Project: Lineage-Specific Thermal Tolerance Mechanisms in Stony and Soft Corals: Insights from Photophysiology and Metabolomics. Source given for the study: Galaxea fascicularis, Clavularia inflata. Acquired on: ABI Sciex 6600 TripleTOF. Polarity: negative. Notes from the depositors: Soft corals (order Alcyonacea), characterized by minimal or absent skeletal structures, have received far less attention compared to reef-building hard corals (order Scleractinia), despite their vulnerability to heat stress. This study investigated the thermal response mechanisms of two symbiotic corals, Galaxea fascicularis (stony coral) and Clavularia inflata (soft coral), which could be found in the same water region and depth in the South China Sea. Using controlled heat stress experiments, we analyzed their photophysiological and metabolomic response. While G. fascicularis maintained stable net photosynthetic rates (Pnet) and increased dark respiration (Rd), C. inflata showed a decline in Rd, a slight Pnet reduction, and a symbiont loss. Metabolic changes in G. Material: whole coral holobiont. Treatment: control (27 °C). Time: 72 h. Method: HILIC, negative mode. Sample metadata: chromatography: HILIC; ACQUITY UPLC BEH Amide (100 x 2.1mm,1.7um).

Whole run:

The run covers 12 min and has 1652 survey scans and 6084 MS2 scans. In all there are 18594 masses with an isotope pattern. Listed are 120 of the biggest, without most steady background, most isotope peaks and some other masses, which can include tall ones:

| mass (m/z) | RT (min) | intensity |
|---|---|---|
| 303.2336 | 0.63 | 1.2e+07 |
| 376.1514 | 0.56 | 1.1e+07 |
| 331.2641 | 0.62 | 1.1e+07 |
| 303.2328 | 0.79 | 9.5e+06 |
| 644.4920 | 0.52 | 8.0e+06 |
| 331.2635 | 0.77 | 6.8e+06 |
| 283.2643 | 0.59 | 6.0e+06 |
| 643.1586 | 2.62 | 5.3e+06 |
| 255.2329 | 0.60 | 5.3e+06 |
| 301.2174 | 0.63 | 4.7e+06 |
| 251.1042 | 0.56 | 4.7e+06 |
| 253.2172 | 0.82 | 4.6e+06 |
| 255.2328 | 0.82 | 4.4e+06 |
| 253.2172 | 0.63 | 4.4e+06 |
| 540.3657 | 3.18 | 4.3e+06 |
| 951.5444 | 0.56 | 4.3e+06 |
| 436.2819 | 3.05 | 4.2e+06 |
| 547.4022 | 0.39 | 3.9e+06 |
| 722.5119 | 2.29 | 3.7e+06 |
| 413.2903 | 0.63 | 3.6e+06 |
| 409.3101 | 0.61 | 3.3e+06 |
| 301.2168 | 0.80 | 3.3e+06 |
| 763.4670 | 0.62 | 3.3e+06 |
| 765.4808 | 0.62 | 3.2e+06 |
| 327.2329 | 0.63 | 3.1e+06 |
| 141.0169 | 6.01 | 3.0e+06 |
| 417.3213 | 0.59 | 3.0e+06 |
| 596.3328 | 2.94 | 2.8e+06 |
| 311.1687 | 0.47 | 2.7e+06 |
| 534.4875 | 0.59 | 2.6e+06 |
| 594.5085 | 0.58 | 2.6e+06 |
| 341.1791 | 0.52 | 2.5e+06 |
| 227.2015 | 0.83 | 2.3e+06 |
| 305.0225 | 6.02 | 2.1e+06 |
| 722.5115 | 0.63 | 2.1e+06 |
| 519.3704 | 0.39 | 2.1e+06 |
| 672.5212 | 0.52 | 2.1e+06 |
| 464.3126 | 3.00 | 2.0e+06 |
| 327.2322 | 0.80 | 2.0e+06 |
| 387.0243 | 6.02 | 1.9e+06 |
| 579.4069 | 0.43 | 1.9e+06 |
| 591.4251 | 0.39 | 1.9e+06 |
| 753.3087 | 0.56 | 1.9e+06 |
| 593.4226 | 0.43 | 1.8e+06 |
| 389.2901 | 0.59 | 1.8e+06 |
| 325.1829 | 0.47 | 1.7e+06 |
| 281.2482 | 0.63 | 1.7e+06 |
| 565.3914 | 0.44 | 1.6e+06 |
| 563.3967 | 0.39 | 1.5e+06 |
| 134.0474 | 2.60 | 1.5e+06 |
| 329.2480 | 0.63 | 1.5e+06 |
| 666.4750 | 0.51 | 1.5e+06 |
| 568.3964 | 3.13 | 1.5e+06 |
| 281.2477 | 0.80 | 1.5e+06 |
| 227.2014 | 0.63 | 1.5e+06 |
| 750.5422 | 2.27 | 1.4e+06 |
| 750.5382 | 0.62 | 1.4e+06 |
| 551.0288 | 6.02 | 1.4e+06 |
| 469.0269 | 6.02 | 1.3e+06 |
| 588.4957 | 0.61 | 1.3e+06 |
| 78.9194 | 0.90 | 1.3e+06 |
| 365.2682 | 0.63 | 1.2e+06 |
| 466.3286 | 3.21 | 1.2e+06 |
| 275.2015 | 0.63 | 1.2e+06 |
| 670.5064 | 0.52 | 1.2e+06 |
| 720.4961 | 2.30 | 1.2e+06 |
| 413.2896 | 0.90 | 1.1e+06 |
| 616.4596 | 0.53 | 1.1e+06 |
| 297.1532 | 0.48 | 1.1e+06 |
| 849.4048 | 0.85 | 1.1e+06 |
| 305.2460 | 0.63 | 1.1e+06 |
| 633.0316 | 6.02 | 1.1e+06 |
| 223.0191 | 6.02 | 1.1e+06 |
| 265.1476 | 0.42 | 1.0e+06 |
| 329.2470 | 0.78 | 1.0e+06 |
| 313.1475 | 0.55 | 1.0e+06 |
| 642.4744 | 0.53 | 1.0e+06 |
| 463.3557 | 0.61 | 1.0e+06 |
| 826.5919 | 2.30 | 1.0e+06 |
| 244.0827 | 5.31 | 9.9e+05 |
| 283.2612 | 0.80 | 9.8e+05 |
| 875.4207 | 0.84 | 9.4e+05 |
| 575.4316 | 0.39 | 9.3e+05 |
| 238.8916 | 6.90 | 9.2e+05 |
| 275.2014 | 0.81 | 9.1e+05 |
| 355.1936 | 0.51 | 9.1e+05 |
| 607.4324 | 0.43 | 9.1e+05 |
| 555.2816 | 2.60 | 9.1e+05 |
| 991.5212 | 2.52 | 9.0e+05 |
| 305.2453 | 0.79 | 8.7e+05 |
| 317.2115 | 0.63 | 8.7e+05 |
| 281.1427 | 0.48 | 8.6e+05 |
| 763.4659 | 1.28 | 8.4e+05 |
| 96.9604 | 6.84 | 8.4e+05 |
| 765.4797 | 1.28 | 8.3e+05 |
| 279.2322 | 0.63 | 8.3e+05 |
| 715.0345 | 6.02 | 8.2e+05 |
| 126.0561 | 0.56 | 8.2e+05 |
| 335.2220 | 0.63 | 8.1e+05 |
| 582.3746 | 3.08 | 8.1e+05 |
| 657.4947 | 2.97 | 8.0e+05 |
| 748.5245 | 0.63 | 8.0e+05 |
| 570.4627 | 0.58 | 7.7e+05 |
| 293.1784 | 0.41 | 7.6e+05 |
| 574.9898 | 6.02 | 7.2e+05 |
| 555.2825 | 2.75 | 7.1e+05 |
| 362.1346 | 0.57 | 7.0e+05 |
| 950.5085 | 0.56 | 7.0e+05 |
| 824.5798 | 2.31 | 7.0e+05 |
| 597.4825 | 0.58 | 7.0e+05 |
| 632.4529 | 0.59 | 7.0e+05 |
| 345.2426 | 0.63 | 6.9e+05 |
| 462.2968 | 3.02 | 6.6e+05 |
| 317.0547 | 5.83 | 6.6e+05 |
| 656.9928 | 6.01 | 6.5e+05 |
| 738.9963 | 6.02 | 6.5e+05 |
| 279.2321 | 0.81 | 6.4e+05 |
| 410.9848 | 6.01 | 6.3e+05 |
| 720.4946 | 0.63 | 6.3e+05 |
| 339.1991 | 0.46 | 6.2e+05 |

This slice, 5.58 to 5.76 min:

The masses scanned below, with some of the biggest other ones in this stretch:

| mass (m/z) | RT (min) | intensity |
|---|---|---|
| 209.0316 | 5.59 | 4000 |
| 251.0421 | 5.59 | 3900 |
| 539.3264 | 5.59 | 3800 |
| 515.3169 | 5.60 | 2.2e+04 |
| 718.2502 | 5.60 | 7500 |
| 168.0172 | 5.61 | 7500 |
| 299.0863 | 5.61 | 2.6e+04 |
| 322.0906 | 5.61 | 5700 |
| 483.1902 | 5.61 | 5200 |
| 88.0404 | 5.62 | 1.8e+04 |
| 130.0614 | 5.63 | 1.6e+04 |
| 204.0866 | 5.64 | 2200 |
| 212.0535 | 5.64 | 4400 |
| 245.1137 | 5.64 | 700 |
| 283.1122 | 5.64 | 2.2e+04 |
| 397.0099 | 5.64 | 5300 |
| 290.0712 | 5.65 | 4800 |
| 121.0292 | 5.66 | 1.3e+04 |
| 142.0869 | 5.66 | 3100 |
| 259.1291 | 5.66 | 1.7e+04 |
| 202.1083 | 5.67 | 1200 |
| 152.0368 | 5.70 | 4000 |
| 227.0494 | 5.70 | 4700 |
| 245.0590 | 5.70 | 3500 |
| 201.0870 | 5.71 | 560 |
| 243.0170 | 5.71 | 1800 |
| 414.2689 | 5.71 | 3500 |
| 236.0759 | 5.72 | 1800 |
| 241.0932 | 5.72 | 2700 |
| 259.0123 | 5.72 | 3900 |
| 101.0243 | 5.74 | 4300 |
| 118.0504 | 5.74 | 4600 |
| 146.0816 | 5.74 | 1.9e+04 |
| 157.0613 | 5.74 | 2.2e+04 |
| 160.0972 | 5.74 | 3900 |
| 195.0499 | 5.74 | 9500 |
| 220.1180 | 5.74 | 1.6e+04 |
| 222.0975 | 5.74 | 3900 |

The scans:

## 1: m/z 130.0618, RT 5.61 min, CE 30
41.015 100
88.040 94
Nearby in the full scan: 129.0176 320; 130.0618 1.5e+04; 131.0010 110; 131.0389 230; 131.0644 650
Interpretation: Ion formula C4H8N3O2-; adduct and structure open.
Fragment ions:
88.040 = C3H6NO2- (CH2N2 lost)

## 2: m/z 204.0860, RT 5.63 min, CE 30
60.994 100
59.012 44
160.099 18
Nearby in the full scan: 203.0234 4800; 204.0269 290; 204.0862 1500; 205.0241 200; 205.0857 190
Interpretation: Ion C8H14NO5-, likely [M-H]- of C8H15NO5; structure open. A better scan would help confirm this.
Fragment ions:
60.994 = CHO3-

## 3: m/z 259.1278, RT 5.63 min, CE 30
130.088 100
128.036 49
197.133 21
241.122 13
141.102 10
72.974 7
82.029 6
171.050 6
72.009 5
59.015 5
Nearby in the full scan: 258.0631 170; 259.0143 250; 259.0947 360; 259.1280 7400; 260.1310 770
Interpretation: Ion formula C11H19N2O5-; adduct and structure open.
Fragment ions:
59.015 = C2H3O2-
72.009 = C2H2NO2-
82.029 = C4H4NO-
128.036 = C5H6NO3-
130.088 = C6H12NO2-
141.102 = C7H13N2O-

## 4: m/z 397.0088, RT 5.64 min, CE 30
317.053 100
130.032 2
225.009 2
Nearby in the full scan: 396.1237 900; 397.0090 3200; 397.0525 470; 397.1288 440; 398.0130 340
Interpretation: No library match. Formula candidates: C13H9N4O9S- 0.29. Neutral losses: SO3 to 317.053.

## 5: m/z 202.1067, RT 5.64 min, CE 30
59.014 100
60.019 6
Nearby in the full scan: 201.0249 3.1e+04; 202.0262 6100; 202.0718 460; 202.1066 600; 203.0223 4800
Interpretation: Likely Acetylcarnitine, CC(=O)OC(CC(=O)O)C[N+](C)(C)C (C9H17NO4, [M-H]-). The spectrum may be mixed.
Fragment ions:
59.014 = C2H3O2- acetate or sugar cross-ring ion
Chance of each structure for C9H18NO4 [M-H]-:
Acetylcarnitine, CC(=O)OC(CC(=O)O)C[N+](C)(C)C, p=0.79
something else, p=0.21

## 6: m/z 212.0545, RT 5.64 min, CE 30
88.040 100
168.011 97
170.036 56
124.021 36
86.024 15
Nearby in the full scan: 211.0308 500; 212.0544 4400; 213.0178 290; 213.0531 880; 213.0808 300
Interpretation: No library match. No formula scored well. By mass alone: 88.040 C3H6NO2-, 86.024 C3H4NO2-.

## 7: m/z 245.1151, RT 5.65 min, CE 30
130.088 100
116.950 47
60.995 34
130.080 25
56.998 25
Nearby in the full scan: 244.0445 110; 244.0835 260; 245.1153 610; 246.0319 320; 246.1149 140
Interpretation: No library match. No formula scored well. By mass alone: 130.088 C6H12NO2-, 56.998 C2HO2-.

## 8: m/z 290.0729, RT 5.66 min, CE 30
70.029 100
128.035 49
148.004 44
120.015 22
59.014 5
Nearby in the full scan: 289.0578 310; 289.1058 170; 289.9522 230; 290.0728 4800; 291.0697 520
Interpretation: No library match. No formula scored well. By mass alone: 70.029 C3H4NO-, 59.014 C2H3O2-.

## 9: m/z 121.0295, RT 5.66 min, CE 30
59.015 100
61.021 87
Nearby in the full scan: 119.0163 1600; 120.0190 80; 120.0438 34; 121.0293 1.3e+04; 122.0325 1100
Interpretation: Ion formula C7H5O2-; adduct and structure open. A better scan would help confirm this. Much of the strong signal is not assigned to this ion.

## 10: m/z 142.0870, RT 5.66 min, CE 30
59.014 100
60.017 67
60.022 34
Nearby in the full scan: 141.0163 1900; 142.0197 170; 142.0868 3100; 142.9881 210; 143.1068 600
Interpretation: Ion C7H12NO2-, likely [M-H]- of C7H13NO2; structure open.
Fragment ions:
59.014 = C2H3O2- (C5H9N lost)

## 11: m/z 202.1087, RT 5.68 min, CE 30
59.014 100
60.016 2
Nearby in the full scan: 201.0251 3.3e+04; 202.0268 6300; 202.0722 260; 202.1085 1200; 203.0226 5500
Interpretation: Appears at about the same time as scan 10, and together they fit one molecule, C7H13NO2, as [M-H]- there and [M+CH3COO]- here. Without that clue: Likely Acetylcarnitine, CC(=O)OC(CC(=O)O)C[N+](C)(C)C (C9H17NO4, [M-H]-). A better scan would help confirm this. The spectrum may be mixed.
Fragment ions:
59.014 = C2H3O2- acetate or sugar cross-ring ion
Chance of each structure for C9H18NO4 [M-H]-:
Acetylcarnitine, CC(=O)OC(CC(=O)O)C[N+](C)(C)C, p=0.74
something else, p=0.26

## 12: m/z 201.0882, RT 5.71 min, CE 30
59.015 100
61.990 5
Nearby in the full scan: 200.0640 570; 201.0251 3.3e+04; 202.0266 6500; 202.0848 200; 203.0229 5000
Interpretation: Ion formula probably C8H13N2O4-. A better scan would help confirm this. The spectrum may be mixed.

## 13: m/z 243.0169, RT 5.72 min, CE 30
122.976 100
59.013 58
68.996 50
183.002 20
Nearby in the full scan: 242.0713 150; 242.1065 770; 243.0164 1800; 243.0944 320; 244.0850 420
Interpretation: Ion C6H11O8S-, likely [M-H]- of C6H12O8S; structure open.
Fragment ions:
59.013 = C2H3O2-
122.976 = C2H3O4S-
Chance of each structure for C6H12O8S [M-H]-:
Sulfoquinovose, O=S(=O)(O)CC1OC(O)C(O)C(O)C1O, p=0.41
6-deoxy-6-sulfo-fructofuranose, O=S(=O)(O)CC1OC(O)(CO)C(O)C1O, p=0.26
2,3,4,5-tetrahydroxy-6-oxohexane-1-sulfonic acid, O=CC(O)C(O)C(O)C(O)CS(=O)(=O)O, p=0.08
something else, p=0.25

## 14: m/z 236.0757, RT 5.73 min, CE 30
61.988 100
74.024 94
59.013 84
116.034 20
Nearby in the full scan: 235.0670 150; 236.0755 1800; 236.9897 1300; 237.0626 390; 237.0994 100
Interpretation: Ion formula probably C8H14NO7-.
Fragment ions:
59.013 = C2H3O2-
74.024 = C2H4NO2-

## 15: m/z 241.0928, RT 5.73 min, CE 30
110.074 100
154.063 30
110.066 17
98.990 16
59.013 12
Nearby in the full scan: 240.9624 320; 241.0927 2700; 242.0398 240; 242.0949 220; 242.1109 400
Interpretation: Ion formula probably C9H13N4O4-.
Fragment ions:
59.013 = C2H3O2-
Chance of each structure for C9H14N4O4 [M-H]-:
Nt-Histidinylalanine, NC(Cc1cn(CC(N)C(=O)O)cn1)C(=O)O, p=0.37
something else, p=0.63

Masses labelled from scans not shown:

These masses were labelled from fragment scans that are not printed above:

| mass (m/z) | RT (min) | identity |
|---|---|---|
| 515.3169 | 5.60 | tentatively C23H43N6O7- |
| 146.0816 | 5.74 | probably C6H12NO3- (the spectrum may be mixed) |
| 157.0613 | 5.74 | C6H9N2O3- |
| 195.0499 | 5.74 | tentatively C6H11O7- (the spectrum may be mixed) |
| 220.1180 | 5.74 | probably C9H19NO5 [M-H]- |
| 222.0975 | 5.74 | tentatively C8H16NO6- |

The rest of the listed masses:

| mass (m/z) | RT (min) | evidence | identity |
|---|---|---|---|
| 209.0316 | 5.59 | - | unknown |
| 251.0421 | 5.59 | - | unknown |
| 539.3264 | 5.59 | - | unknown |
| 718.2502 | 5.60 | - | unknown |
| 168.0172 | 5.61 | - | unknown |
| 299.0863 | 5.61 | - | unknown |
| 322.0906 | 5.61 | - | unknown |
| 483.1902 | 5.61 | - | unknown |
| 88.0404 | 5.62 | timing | probably an in-source fragment of the molecule that gives 130.0614 (C4H8N3O2-) |
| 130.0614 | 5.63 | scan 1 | C4H8N3O2- |
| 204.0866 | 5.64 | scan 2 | probably C8H15NO5 [M-H]- |
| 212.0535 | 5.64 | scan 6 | unknown |
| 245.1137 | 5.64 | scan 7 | unknown |
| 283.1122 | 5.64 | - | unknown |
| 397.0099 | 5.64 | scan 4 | unknown |
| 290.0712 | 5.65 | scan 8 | unknown |
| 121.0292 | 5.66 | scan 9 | probably C7H5O2- (the spectrum may be mixed) |
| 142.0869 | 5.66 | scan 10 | probably C7H13NO2 [M-H]- |
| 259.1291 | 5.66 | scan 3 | C11H19N2O5- |
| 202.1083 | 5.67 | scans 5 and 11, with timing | likely Acetylcarnitine, C9H17NO4 [M-H]- (the spectrum may be mixed), though it may just be [M+CH3COO]- of the molecule that gives 142.0869 (C7H13NO2) |
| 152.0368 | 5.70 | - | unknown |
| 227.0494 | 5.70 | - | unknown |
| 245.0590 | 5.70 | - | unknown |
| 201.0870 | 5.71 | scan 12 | tentatively C8H13N2O4- (the spectrum may be mixed) |
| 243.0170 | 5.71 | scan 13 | probably C6H12O8S [M-H]- |
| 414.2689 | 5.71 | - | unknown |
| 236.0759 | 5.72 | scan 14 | tentatively C8H14NO7- |
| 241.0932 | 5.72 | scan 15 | tentatively C9H13N4O4- |
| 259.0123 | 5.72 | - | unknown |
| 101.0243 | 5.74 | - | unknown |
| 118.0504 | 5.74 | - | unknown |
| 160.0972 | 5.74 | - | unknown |